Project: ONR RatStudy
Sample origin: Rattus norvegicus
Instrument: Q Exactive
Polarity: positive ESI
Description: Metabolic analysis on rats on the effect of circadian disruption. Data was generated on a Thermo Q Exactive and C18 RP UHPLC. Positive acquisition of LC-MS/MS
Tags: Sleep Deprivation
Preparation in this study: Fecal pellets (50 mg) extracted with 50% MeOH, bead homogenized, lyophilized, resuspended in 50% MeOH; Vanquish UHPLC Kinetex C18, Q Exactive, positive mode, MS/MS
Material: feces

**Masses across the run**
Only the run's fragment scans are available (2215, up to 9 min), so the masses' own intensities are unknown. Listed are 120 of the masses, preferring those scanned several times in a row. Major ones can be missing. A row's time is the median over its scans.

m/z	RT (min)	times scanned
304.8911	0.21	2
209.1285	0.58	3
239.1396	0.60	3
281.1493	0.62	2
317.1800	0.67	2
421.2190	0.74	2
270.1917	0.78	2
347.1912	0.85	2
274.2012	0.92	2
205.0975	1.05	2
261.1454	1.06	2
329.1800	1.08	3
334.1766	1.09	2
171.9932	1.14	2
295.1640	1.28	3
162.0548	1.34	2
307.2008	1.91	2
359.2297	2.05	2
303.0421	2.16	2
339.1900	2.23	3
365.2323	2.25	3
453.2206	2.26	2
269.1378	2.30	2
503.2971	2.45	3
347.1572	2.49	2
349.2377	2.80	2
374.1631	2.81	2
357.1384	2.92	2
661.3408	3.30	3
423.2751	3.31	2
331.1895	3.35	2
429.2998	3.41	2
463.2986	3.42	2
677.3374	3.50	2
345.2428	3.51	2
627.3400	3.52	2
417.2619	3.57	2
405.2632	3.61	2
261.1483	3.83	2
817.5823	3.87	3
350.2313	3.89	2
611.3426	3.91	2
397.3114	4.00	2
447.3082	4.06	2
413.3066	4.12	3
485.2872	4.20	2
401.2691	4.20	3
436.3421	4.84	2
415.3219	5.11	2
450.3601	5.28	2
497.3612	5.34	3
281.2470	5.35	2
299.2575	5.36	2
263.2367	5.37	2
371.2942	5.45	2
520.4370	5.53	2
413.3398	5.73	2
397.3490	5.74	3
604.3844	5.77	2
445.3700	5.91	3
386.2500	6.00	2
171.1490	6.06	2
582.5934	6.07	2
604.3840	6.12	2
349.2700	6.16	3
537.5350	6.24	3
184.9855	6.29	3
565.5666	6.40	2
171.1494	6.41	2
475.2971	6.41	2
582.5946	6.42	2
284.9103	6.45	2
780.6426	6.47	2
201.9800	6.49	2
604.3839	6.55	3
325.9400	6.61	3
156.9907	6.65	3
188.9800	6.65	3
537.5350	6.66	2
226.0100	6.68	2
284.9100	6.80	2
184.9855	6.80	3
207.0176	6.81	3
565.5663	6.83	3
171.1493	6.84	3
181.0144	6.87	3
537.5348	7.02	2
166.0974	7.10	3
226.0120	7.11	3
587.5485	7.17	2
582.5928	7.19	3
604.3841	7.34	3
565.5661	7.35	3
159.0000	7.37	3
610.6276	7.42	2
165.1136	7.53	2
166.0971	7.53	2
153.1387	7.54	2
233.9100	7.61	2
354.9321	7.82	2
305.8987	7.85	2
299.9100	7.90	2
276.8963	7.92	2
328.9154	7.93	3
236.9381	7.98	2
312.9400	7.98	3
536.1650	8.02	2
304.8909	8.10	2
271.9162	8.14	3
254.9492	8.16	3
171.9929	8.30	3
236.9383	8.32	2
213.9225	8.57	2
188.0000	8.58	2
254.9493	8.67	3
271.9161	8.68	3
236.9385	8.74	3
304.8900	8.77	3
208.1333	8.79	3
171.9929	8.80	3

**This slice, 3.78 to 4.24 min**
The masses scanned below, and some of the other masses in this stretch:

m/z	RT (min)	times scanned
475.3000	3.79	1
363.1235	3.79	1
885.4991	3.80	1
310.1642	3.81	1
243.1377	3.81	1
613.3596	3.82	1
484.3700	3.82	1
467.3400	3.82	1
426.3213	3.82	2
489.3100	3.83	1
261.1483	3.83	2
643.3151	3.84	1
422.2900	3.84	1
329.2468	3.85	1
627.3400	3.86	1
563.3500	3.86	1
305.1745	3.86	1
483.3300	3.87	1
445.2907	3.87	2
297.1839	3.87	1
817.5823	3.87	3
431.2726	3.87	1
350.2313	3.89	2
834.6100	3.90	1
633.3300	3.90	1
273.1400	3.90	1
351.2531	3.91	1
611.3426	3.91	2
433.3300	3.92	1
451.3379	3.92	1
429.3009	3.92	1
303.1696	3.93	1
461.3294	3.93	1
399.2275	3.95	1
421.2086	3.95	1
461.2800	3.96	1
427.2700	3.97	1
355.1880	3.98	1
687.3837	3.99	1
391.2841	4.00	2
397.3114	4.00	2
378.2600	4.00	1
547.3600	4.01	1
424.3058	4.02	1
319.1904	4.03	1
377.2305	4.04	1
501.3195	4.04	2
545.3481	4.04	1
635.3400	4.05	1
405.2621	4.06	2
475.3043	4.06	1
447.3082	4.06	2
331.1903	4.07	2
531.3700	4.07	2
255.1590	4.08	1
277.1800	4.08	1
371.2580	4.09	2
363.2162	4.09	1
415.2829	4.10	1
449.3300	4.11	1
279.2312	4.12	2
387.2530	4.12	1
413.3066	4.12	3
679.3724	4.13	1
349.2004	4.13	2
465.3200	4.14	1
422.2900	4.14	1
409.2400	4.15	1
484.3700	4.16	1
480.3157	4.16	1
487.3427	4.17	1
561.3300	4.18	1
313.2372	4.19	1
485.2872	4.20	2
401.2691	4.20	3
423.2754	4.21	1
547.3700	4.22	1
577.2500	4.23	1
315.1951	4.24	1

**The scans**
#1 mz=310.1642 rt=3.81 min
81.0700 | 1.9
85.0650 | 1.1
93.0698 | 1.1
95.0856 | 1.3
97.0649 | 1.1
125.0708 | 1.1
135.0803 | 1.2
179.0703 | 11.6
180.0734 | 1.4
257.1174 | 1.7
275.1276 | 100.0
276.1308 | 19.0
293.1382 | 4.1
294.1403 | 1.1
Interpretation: Best ion formula, uncertain: C16H24NO5+. (p = 0.60).
Annotated peaks:
293.1382 = C16H21O5+
275.1276 = C16H19O4+
179.0703 = C10H11O3+

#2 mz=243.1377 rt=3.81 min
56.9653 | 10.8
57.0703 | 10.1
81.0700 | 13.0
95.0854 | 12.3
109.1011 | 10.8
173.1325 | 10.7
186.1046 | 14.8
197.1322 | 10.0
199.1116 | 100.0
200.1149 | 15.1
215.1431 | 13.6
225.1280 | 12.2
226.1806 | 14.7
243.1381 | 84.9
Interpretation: Composition C16H19O2+; not identified further. (p = 1.00).
Annotated peaks:
243.1381 = C16H19O2+ precursor
225.1280 = C16H17O+
215.1431 = C15H19O+
199.1116 = C14H15O+
197.1322 = C15H17+
186.1046 = C13H14O+•
173.1325 = C13H17+
109.1011 = C8H13+
95.0854 = C7H11+
81.0700 = C6H9+
57.0703 = C4H9+

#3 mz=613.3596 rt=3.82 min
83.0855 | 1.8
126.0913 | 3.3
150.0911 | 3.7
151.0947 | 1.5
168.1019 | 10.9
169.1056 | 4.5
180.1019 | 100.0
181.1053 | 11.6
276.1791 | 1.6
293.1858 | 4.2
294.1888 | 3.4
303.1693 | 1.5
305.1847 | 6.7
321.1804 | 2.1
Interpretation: Composition C33H49N4O7+; not identified further. (p = 0.92). Likely class: Tetrapyrroles and derivatives.
Annotated peaks:
305.1847 = C17H25N2O3+
293.1858 = C16H25N2O3+
180.1019 = C10H14NO2+
168.1019 = C9H14NO2+

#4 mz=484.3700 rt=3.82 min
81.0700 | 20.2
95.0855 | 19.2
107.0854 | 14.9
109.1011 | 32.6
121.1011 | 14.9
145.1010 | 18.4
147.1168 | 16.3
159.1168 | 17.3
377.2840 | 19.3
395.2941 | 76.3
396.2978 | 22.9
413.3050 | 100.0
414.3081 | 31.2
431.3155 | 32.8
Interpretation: Small ions: 159.1168 C12H15+, 147.1168 C11H15+, 145.1010 C11H13+, 109.1011 C8H13+, 107.0854 C8H11+, 95.0855 C7H11+, 81.0700 C6H9+.

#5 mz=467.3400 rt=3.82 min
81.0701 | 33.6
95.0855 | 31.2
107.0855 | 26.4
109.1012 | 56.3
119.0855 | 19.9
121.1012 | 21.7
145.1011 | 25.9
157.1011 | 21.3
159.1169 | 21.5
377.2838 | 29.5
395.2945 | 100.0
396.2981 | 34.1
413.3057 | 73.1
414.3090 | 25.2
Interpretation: Best ion formula, uncertain: C27H47O6+. (p = 0.50).
Annotated peaks:
413.3057 = C27H41O3+
395.2945 = C27H39O2+
377.2838 = C27H37O+
159.1169 = C12H15+
157.1011 = C12H13+
145.1011 = C11H13+
119.0855 = C9H11+
109.1012 = C8H13+
107.0855 = C8H11+
95.0855 = C7H11+
81.0701 = C6H9+

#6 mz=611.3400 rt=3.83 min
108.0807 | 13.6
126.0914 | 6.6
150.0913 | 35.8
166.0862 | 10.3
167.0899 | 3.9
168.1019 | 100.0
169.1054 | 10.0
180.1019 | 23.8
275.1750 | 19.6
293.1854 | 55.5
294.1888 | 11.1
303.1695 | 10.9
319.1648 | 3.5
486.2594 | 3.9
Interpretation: Ion C33H47N4O7+, likely [M+H]+ of C33H46N4O7; structure open. (p = 0.85).
Annotated peaks:
303.1695 = C17H23N2O3+
293.1854 = C16H25N2O3+
275.1750 = C16H23N2O2+
180.1019 = C10H14NO2+
168.1019 = C9H14NO2+
166.0862 = C9H12NO2+
150.0913 = C9H12NO+
126.0914 = C7H12NO+
108.0807 = C7H10N+

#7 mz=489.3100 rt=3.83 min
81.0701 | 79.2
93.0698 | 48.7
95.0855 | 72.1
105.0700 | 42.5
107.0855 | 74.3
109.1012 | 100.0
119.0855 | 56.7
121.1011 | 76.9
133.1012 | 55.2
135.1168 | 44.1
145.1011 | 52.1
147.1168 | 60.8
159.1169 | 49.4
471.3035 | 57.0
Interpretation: Small ions: 159.1169 C12H15+, 147.1168 C11H15+, 145.1011 C11H13+, 135.1168 C10H15+, 133.1012 C10H13+, 119.0855 C9H11+, 109.1012 C8H13+, 107.0855 C8H11+, 105.0700 C8H9+, 95.0855 C7H11+, 93.0698 C7H9+, 81.0701 C6H9+. Candidate ion formulas, none certain: C31H41N2O3+, score 0.20.

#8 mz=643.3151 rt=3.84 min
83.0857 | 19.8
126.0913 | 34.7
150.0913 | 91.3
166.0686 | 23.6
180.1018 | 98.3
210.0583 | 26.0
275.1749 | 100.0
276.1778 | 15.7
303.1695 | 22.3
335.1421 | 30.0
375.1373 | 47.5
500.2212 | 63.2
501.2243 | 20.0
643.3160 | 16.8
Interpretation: Ion C33H47N4O7S+, likely [M+H]+ of C33H46N4O7S; structure open. (p = 0.77).
Annotated peaks:
643.3160 = C33H47N4O7S+ precursor
500.2212 = C26H34N3O5S+
375.1373 = C19H23N2O4S+
303.1695 = C17H23N2O3+
275.1749 = C16H23N2O2+
210.0583 = C10H12NO2S+
180.1018 = C10H14NO2+
166.0686 = C9H12NS+
150.0913 = C9H12NO+
126.0913 = C7H12NO+
83.0857 = C6H11+

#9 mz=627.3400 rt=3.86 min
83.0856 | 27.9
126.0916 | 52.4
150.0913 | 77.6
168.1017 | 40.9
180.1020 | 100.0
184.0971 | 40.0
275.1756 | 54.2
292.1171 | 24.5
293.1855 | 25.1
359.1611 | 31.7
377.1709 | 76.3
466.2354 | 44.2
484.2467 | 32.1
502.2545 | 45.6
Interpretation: Best ion formula, uncertain: C33H47N4O8+. This scan alone may not settle the call. (p = 0.70).
Annotated peaks:
502.2545 = C26H36N3O7+
377.1709 = C19H25N2O6+
359.1611 = C19H23N2O5+
293.1855 = C16H25N2O3+
292.1171 = C15H18NO5+
275.1756 = C16H23N2O2+
184.0971 = C9H14NO3+
180.1020 = C10H14NO2+
168.1017 = C9H14NO2+
150.0913 = C9H12NO+
126.0916 = C7H12NO+
83.0856 = C6H11+

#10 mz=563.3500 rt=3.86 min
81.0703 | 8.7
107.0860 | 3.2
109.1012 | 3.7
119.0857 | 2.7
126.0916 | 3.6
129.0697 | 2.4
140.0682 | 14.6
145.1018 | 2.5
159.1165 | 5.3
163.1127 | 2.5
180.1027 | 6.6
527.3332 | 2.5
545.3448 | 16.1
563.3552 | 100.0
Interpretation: Small ions: 163.1127 C11H15O+, 159.1165 C12H15+, 145.1018 C11H13+, 129.0697 C10H9+, 119.0857 C9H11+, 109.1012 C8H13+, 107.0860 C8H11+, 81.0703 C6H9+.

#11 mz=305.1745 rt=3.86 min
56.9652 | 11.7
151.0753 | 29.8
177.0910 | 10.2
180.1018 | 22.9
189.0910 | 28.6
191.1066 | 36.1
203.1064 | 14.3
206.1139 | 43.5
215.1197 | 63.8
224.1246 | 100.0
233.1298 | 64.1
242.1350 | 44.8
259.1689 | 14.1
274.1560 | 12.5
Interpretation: Best ion formula, uncertain: C18H25O4+. This scan alone may not settle the call. Much of the strong signal is not assigned to this ion.

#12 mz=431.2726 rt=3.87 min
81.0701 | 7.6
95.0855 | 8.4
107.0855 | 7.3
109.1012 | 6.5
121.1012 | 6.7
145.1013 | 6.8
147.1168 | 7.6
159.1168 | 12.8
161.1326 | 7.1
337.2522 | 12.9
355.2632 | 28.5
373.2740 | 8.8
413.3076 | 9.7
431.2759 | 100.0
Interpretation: Small ions: 161.1326 C12H17+, 159.1168 C12H15+, 147.1168 C11H15+, 145.1013 C11H13+, 109.1012 C8H13+, 107.0855 C8H11+, 95.0855 C7H11+, 81.0701 C6H9+.

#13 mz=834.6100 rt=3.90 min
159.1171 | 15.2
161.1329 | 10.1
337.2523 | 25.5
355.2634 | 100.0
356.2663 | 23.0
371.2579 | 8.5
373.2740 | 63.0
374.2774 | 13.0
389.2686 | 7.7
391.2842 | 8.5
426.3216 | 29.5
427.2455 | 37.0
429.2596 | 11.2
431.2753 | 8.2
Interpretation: Likely cholic acid, CC(CCC(=O)O)C1CCC2C3C(O)CC4CC(O)CCC4(C)C3CC(O)C12C or a close isomer (C24H40O5, [2M+NH4]+). (p = 0.77). Likely class: Steroids and steroid derivatives. Another ion of the same compound would help confirm this.
Annotated peaks:
431.2753 = C33H35+
429.2596 = C33H33+
427.2455 = C26H35O5+
426.3216 = C24H44NO5+
391.2842 = C24H39O4+
389.2686 = C24H37O4+
373.2740 = C24H37O3+
371.2579 = C24H35O3+
355.2634 = C24H35O2+
337.2523 = C24H33O+
161.1329 = C12H17+
159.1171 = C12H15+

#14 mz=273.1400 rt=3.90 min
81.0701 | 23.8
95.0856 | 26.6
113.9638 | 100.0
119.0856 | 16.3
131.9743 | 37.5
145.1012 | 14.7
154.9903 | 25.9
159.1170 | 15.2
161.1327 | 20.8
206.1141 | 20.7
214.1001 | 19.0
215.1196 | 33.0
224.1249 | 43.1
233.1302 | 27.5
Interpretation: Small ions: 161.1327 C12H17+, 159.1170 C12H15+, 145.1012 C11H13+, 119.0856 C9H11+, 95.0856 C7H11+, 81.0701 C6H9+.

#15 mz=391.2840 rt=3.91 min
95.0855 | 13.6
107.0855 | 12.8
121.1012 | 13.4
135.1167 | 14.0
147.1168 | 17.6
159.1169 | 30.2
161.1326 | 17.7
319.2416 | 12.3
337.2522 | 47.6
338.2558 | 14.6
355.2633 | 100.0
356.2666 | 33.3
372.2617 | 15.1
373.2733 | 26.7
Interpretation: Ion C24H39O4+, likely [M+H]+ of C24H38O4; structure open. (p = 0.80). Likely class: Steroids and steroid derivatives.
Chance of each structure for C24H38O4 [M+H]+:
3beta,6beta-Dihydroxychol-4-en-24-oic Acid, CC(CCC(=O)O)C1CCC2C3CC(O)C4=CC(O)CCC4(C)C3CCC12C (0.06)
3beta,7beta-Dihydroxychol-5-en-24-oic Acid, CC(CCC(=O)O)C1CCC2C3C(O)C=C4CC(O)CCC4(C)C3CCC12C (0.06)
other (0.88)
Annotated peaks:
373.2733 = C24H37O3+
355.2633 = C24H35O2+
337.2522 = C24H33O+
319.2416 = C24H31+
161.1326 = C12H17+
159.1169 = C12H15+
147.1168 = C11H15+
135.1167 = C10H15+
107.0855 = C8H11+
95.0855 = C7H11+

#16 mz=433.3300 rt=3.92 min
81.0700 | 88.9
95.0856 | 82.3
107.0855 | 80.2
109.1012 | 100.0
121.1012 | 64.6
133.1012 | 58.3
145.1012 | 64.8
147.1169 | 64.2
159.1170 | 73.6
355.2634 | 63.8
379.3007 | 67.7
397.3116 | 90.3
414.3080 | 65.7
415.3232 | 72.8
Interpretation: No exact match. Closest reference: Deoxycholic acid, CC(CCC(=O)O)C1CCC2C3CCC4CC(O)CCC4(C)C3CC(O)C12C ([M+H-H2O]+ 375.2894), shifted by +58.0419 (+C3H6O). 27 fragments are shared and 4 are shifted. Ion formula C27H45O4+. The scaffold is a hypothesis.
Annotated peaks:
415.3232 = C27H43O3+
397.3116 = C27H41O2+
379.3007 = C27H39O+
159.1170 = C12H15+
147.1169 = C11H15+
145.1012 = C11H13+
133.1012 = C10H13+
109.1012 = C8H13+
107.0855 = C8H11+
95.0856 = C7H11+
81.0700 = C6H9+

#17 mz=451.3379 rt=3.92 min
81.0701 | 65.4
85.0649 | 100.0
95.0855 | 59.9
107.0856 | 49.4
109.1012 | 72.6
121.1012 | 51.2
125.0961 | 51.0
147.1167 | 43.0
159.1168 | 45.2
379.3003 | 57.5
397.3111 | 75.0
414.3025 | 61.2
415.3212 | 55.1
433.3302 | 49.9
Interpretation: Small ions: 159.1168 C12H15+, 147.1167 C11H15+, 109.1012 C8H13+, 107.0856 C8H11+, 95.0855 C7H11+, 81.0701 C6H9+.

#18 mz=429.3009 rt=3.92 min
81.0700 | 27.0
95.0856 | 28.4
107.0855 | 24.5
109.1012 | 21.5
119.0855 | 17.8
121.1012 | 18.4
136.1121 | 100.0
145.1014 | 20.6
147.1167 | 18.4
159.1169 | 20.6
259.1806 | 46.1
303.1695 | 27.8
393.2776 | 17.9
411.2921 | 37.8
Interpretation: Composition C27H41O4+; not identified further. (p = 0.95).
Annotated peaks:
393.2776 = C27H37O2+
159.1169 = C12H15+
147.1167 = C11H15+
145.1014 = C11H13+
119.0855 = C9H11+
109.1012 = C8H13+
107.0855 = C8H11+
95.0856 = C7H11+
81.0700 = C6H9+

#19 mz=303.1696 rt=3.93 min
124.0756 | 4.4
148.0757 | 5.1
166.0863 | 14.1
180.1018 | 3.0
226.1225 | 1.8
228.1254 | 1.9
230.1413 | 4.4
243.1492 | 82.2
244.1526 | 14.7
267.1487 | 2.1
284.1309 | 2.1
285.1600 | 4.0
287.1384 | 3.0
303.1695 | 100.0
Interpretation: Composition C17H23N2O3+; not identified further. (p = 0.99).
Annotated peaks:
303.1695 = C17H23N2O3+ precursor
285.1600 = C17H21N2O2+
243.1492 = C15H19N2O+
166.0863 = C9H12NO2+
148.0757 = C9H10NO+
124.0756 = C7H10NO+

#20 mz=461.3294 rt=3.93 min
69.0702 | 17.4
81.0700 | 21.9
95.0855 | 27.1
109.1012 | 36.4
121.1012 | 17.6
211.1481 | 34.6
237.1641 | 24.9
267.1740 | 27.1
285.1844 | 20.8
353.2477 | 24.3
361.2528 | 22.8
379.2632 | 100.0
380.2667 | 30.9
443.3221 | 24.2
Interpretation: Best ion formula, uncertain: C28H45O5+. This scan alone may not settle the call. (p = 0.63).
Annotated peaks:
379.2632 = C26H35O2+
361.2528 = C26H33O+
285.1844 = C19H25O2+
237.1641 = C18H21+
211.1481 = C16H19+
109.1012 = C8H13+
95.0855 = C7H11+
81.0700 = C6H9+
69.0702 = C5H9+

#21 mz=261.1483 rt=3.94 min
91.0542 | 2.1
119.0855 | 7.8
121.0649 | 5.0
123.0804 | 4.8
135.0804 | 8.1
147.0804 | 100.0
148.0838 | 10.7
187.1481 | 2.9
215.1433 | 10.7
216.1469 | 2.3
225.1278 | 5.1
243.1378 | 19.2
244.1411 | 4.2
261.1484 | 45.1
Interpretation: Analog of 5-Methylmellein (Cc1ccc(O)c2c1CC(C)OC2=O); mass difference +68.0626, +C5H8. 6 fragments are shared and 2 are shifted. Likely C16H20O3, observed as [M+H]+. The formula is firmer than the structure.
Annotated peaks:
261.1484 = C16H21O3+ precursor
243.1378 = C16H19O2+
215.1433 = C15H19O+
187.1481 = C14H19+
147.0804 = C10H11O+
123.0804 = C8H11O+
119.0855 = C9H11+
91.0542 = C7H7+

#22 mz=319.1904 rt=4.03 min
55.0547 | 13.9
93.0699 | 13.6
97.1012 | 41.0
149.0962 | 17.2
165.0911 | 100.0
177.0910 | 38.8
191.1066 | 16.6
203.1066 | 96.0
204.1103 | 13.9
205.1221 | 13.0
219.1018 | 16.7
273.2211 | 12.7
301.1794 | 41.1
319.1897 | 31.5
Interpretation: Composition C19H27O4+; not identified further. (p = 1.00).
Annotated peaks:
319.1897 = C19H27O4+ precursor
301.1794 = C19H25O3+
219.1018 = C13H15O3+
205.1221 = C13H17O2+
203.1066 = C13H15O2+
191.1066 = C12H15O2+
177.0910 = C11H13O2+
165.0911 = C10H13O2+
149.0962 = C10H13O+
97.1012 = C7H13+
93.0699 = C7H9+
55.0547 = C4H7+

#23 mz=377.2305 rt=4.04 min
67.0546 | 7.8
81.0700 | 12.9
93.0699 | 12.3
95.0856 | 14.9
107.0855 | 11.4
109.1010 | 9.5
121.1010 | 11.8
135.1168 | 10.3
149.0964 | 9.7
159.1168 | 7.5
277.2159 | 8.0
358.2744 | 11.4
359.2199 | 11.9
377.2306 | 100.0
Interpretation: Ion C22H33O5+, likely [M+H]+ of C22H32O5; structure open. (p = 0.71).
Annotated peaks:
377.2306 = C22H33O5+ precursor
359.2199 = C22H31O4+
277.2159 = C18H29O2+
159.1168 = C12H15+
149.0964 = C10H13O+
135.1168 = C10H15+
109.1010 = C8H13+
107.0855 = C8H11+
95.0856 = C7H11+
93.0699 = C7H9+
81.0700 = C6H9+
67.0546 = C5H7+

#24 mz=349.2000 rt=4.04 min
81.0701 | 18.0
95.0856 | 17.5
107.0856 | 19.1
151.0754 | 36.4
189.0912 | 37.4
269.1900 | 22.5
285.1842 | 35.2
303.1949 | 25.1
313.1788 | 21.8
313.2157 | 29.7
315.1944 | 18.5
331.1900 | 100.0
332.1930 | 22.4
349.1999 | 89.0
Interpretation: Ion C20H29O5+, likely [M+H]+ of C20H28O5; structure open. (p = 0.82).
Annotated peaks:
349.1999 = C20H29O5+ precursor
331.1900 = C20H27O4+
313.1788 = C20H25O3+
303.1949 = C19H27O3+
285.1842 = C19H25O2+
269.1900 = C19H25O+
189.0912 = C12H13O2+
151.0754 = C9H11O2+
107.0856 = C8H11+
95.0856 = C7H11+
81.0701 = C6H9+

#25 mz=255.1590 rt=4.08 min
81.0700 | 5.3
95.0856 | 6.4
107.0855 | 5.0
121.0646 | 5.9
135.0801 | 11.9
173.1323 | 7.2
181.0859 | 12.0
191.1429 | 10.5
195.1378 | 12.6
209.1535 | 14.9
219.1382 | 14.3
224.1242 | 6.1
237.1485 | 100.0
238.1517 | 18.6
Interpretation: Ion C14H23O4+, likely [M+H]+ of C14H22O4; structure open. (p = 0.95).
Annotated peaks:
237.1485 = C14H21O3+
219.1382 = C14H19O2+
209.1535 = C13H21O2+
195.1378 = C12H19O2+
191.1429 = C13H19O+
181.0859 = C10H13O3+
173.1323 = C13H17+
135.0801 = C9H11O+
121.0646 = C8H9O+
107.0855 = C8H11+
95.0856 = C7H11+
81.0700 = C6H9+

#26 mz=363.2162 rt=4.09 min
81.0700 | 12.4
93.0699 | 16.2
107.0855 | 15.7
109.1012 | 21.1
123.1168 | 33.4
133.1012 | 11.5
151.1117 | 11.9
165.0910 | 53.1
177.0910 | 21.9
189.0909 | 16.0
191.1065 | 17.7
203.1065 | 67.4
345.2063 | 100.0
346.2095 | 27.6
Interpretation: Ion C21H31O5+, likely [M+H]+ of C21H30O5; structure open. (p = 0.80).
Annotated peaks:
345.2063 = C21H29O4+
203.1065 = C13H15O2+
191.1065 = C12H15O2+
189.0909 = C12H13O2+
177.0910 = C11H13O2+
165.0910 = C10H13O2+
151.1117 = C10H15O+
133.1012 = C10H13+
123.1168 = C9H15+
109.1012 = C8H13+
107.0855 = C8H11+
93.0699 = C7H9+
81.0700 = C6H9+

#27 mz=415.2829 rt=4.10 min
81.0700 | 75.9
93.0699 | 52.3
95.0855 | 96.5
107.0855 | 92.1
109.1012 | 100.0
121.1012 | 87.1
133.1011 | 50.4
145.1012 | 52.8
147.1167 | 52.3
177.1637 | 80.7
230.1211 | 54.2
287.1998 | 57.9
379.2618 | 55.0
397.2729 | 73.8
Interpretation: Composition C26H39O4+; not identified further. (p = 1.00).
Annotated peaks:
397.2729 = C26H37O3+
379.2618 = C26H35O2+
287.1998 = C19H27O2+
177.1637 = C13H21+
147.1167 = C11H15+
145.1012 = C11H13+
133.1011 = C10H13+
109.1012 = C8H13+
107.0855 = C8H11+
95.0855 = C7H11+
93.0699 = C7H9+
81.0700 = C6H9+

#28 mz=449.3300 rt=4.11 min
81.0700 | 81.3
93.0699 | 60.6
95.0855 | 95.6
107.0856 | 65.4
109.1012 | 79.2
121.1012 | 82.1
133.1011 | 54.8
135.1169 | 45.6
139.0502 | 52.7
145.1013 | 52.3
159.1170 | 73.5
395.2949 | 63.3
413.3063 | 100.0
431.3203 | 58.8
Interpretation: Composition C27H45O5+; not identified further. (p = 0.99). Likely class: Steroids and steroid derivatives.
Annotated peaks:
413.3063 = C27H41O3+
395.2949 = C27H39O2+
159.1170 = C12H15+
145.1013 = C11H13+
135.1169 = C10H15+
133.1011 = C10H13+
109.1012 = C8H13+
107.0856 = C8H11+
95.0855 = C7H11+
93.0699 = C7H9+
81.0700 = C6H9+

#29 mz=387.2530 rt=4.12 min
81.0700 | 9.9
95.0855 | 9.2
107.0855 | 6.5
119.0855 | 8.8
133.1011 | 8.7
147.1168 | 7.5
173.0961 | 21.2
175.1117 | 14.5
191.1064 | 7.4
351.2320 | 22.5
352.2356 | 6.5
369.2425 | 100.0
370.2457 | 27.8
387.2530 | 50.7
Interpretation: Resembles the [M+H-H2O]+ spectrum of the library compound (CC(CCC(=O)O)C1CCC2C3CC(=O)C4CC(O)CCC4(C)C3CCC12C, m/z 373.2737); the precursor differs by +O -H2. (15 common, 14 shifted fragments) Ion formula C24H35O4+. Treat the relationship as a lead only.
Annotated peaks:
387.2530 = C24H35O4+ precursor
369.2425 = C24H33O3+
351.2320 = C24H31O2+
191.1064 = C12H15O2+
175.1117 = C12H15O+
173.0961 = C12H13O+
147.1168 = C11H15+
133.1011 = C10H13+
119.0855 = C9H11+
107.0855 = C8H11+
95.0855 = C7H11+

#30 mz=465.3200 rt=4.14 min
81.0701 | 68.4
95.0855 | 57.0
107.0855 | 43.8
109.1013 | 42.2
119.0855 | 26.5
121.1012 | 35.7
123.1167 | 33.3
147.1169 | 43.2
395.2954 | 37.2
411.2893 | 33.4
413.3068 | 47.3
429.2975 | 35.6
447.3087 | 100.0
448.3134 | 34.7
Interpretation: Composition C27H45O6+; not identified further. Another ion of the same compound would help confirm this. (p = 0.91).
Annotated peaks:
447.3087 = C27H43O5+
429.2975 = C27H41O4+
411.2893 = C27H39O3+
147.1169 = C11H15+
123.1167 = C9H15+
119.0855 = C9H11+
109.1013 = C8H13+
107.0855 = C8H11+
95.0855 = C7H11+
81.0701 = C6H9+

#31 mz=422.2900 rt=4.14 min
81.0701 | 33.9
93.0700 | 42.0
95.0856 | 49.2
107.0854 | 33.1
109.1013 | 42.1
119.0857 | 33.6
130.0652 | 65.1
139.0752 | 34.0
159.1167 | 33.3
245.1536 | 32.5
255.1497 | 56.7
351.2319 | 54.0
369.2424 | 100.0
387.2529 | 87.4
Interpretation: Composition C24H40NO5+; not identified further. (p = 1.00).
Annotated peaks:
387.2529 = C24H35O4+
369.2424 = C24H33O3+
351.2319 = C24H31O2+
245.1536 = C16H21O2+
159.1167 = C12H15+
139.0752 = C8H11O2+
119.0857 = C9H11+
109.1013 = C8H13+
107.0854 = C8H11+
95.0856 = C7H11+
93.0700 = C7H9+
81.0701 = C6H9+

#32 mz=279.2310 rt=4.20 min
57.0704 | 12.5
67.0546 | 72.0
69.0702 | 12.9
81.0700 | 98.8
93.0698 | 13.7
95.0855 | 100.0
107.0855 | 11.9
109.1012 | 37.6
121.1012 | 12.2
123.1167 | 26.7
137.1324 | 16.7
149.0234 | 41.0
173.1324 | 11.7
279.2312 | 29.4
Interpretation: Composition C18H31O2+; not identified further. (p = 1.00). Likely class: Fatty Acyls.
Annotated peaks:
279.2312 = C18H31O2+ precursor
137.1324 = C10H17+
123.1167 = C9H15+
109.1012 = C8H13+
107.0855 = C8H11+
95.0855 = C7H11+
93.0698 = C7H9+
81.0700 = C6H9+
69.0702 = C5H9+
67.0546 = C5H7+
57.0704 = C4H9+

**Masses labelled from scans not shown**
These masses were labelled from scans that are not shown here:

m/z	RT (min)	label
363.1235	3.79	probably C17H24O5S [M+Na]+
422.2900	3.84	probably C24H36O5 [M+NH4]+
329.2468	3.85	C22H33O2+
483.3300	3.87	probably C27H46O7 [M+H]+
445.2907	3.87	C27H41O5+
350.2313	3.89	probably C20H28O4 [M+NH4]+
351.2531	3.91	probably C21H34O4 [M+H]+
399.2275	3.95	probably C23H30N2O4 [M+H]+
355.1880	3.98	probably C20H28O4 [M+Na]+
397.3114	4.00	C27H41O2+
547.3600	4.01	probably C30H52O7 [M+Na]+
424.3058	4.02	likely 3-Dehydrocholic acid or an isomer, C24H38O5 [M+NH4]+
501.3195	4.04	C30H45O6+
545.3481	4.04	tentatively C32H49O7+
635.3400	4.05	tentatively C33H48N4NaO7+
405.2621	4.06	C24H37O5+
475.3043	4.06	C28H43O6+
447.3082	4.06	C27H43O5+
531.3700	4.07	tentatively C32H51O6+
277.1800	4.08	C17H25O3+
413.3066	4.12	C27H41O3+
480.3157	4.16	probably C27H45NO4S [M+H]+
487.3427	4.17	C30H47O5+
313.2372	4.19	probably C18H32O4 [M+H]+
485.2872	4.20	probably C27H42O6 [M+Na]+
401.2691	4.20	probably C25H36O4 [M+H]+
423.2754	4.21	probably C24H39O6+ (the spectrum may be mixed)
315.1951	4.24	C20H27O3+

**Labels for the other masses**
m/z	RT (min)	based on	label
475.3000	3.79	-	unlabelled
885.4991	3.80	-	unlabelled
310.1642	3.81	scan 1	tentatively C16H24NO5+
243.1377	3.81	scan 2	C16H19O2+
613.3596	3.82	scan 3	C33H49N4O7+
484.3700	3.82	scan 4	unlabelled
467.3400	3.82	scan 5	tentatively C27H47O6+
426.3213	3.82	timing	probably [M+NH4]+ of the molecule that gives 834.6100 (likely cholic acid or an isomer)
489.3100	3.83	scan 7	unlabelled
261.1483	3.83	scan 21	probably C16H20O3 [M+H]+
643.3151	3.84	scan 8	probably C33H46N4O7S [M+H]+
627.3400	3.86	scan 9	tentatively C33H47N4O8+
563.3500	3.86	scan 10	unlabelled
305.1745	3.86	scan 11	tentatively C18H25O4+ (the spectrum may be mixed)
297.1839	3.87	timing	probably [M+H-2H2O]+ of the molecule that gives 350.2313 (C20H28O4)
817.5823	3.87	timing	probably [2M+H]+ of the molecule that gives 834.6100 (likely cholic acid or an isomer)
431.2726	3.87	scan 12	unlabelled
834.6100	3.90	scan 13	likely cholic acid or an isomer, C24H40O5 [2M+NH4]+
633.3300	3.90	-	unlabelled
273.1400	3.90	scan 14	unlabelled
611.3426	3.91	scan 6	probably C33H46N4O7 [M+H]+
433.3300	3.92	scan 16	C27H45O4+
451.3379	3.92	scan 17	unlabelled
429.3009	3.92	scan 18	C27H41O4+
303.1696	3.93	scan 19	C17H23N2O3+
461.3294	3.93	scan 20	tentatively C28H45O5+
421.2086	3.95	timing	probably [M+Na]+ of the molecule that gives 399.2275 (C23H30N2O4)
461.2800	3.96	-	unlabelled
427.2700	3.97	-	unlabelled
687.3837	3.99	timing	probably [2M+Na]+ of the molecule that gives 355.1880 (C20H28O4)
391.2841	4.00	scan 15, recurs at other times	probably C24H38O4 [M+H]+ (perhaps background, or a peak's tail)
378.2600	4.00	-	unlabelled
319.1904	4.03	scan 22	C19H27O4+
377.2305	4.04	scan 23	probably C22H32O5 [M+H]+
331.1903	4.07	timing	probably [M+H-H2O]+ of the molecule that gives 349.2004 (C20H28O5)
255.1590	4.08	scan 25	probably C14H22O4 [M+H]+
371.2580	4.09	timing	probably [M+H-2H2O]+ of the molecule that gives 424.3058 (likely 3-Dehydrocholic acid or an isomer)
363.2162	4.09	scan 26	probably C21H30O5 [M+H]+
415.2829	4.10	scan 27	C26H39O4+
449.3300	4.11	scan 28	C27H45O5+
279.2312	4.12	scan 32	C18H31O2+
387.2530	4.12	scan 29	C24H35O4+
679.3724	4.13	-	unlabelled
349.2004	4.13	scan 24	probably C20H28O5 [M+H]+
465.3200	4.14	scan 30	probably C27H45O6+
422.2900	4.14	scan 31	C24H40NO5+
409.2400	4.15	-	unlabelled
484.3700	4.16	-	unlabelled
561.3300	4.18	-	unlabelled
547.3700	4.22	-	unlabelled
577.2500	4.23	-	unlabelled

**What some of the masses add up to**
- At 3.89 min, 2 masses probably come from one molecule, C20H28O4: 350.2313 [M+NH4]+ and 297.1839 [M+H-2H2O]+.
- At 3.90 min, 3 masses probably come from one molecule, likely cholic acid or an isomer (C24H40O5): 834.6100 [2M+NH4]+, 426.3213 [M+NH4]+ and 817.5823 [2M+H]+.
- At 3.95 min, 2 masses probably come from one molecule, C23H30N2O4: 399.2275 [M+H]+ and 421.2086 [M+Na]+.
- At 3.98 min, 2 masses probably come from one molecule, C20H28O4: 355.1880 [M+Na]+ and 687.3837 [2M+Na]+.
- At 4.02 min, 2 masses probably come from one molecule, likely 3-Dehydrocholic acid or an isomer (C24H38O5): 424.3058 [M+NH4]+ and 371.2580 [M+H-2H2O]+.
- At 4.13 min, 2 masses probably come from one molecule, C20H28O5: 349.2004 [M+H]+ and 331.1903 [M+H-H2O]+.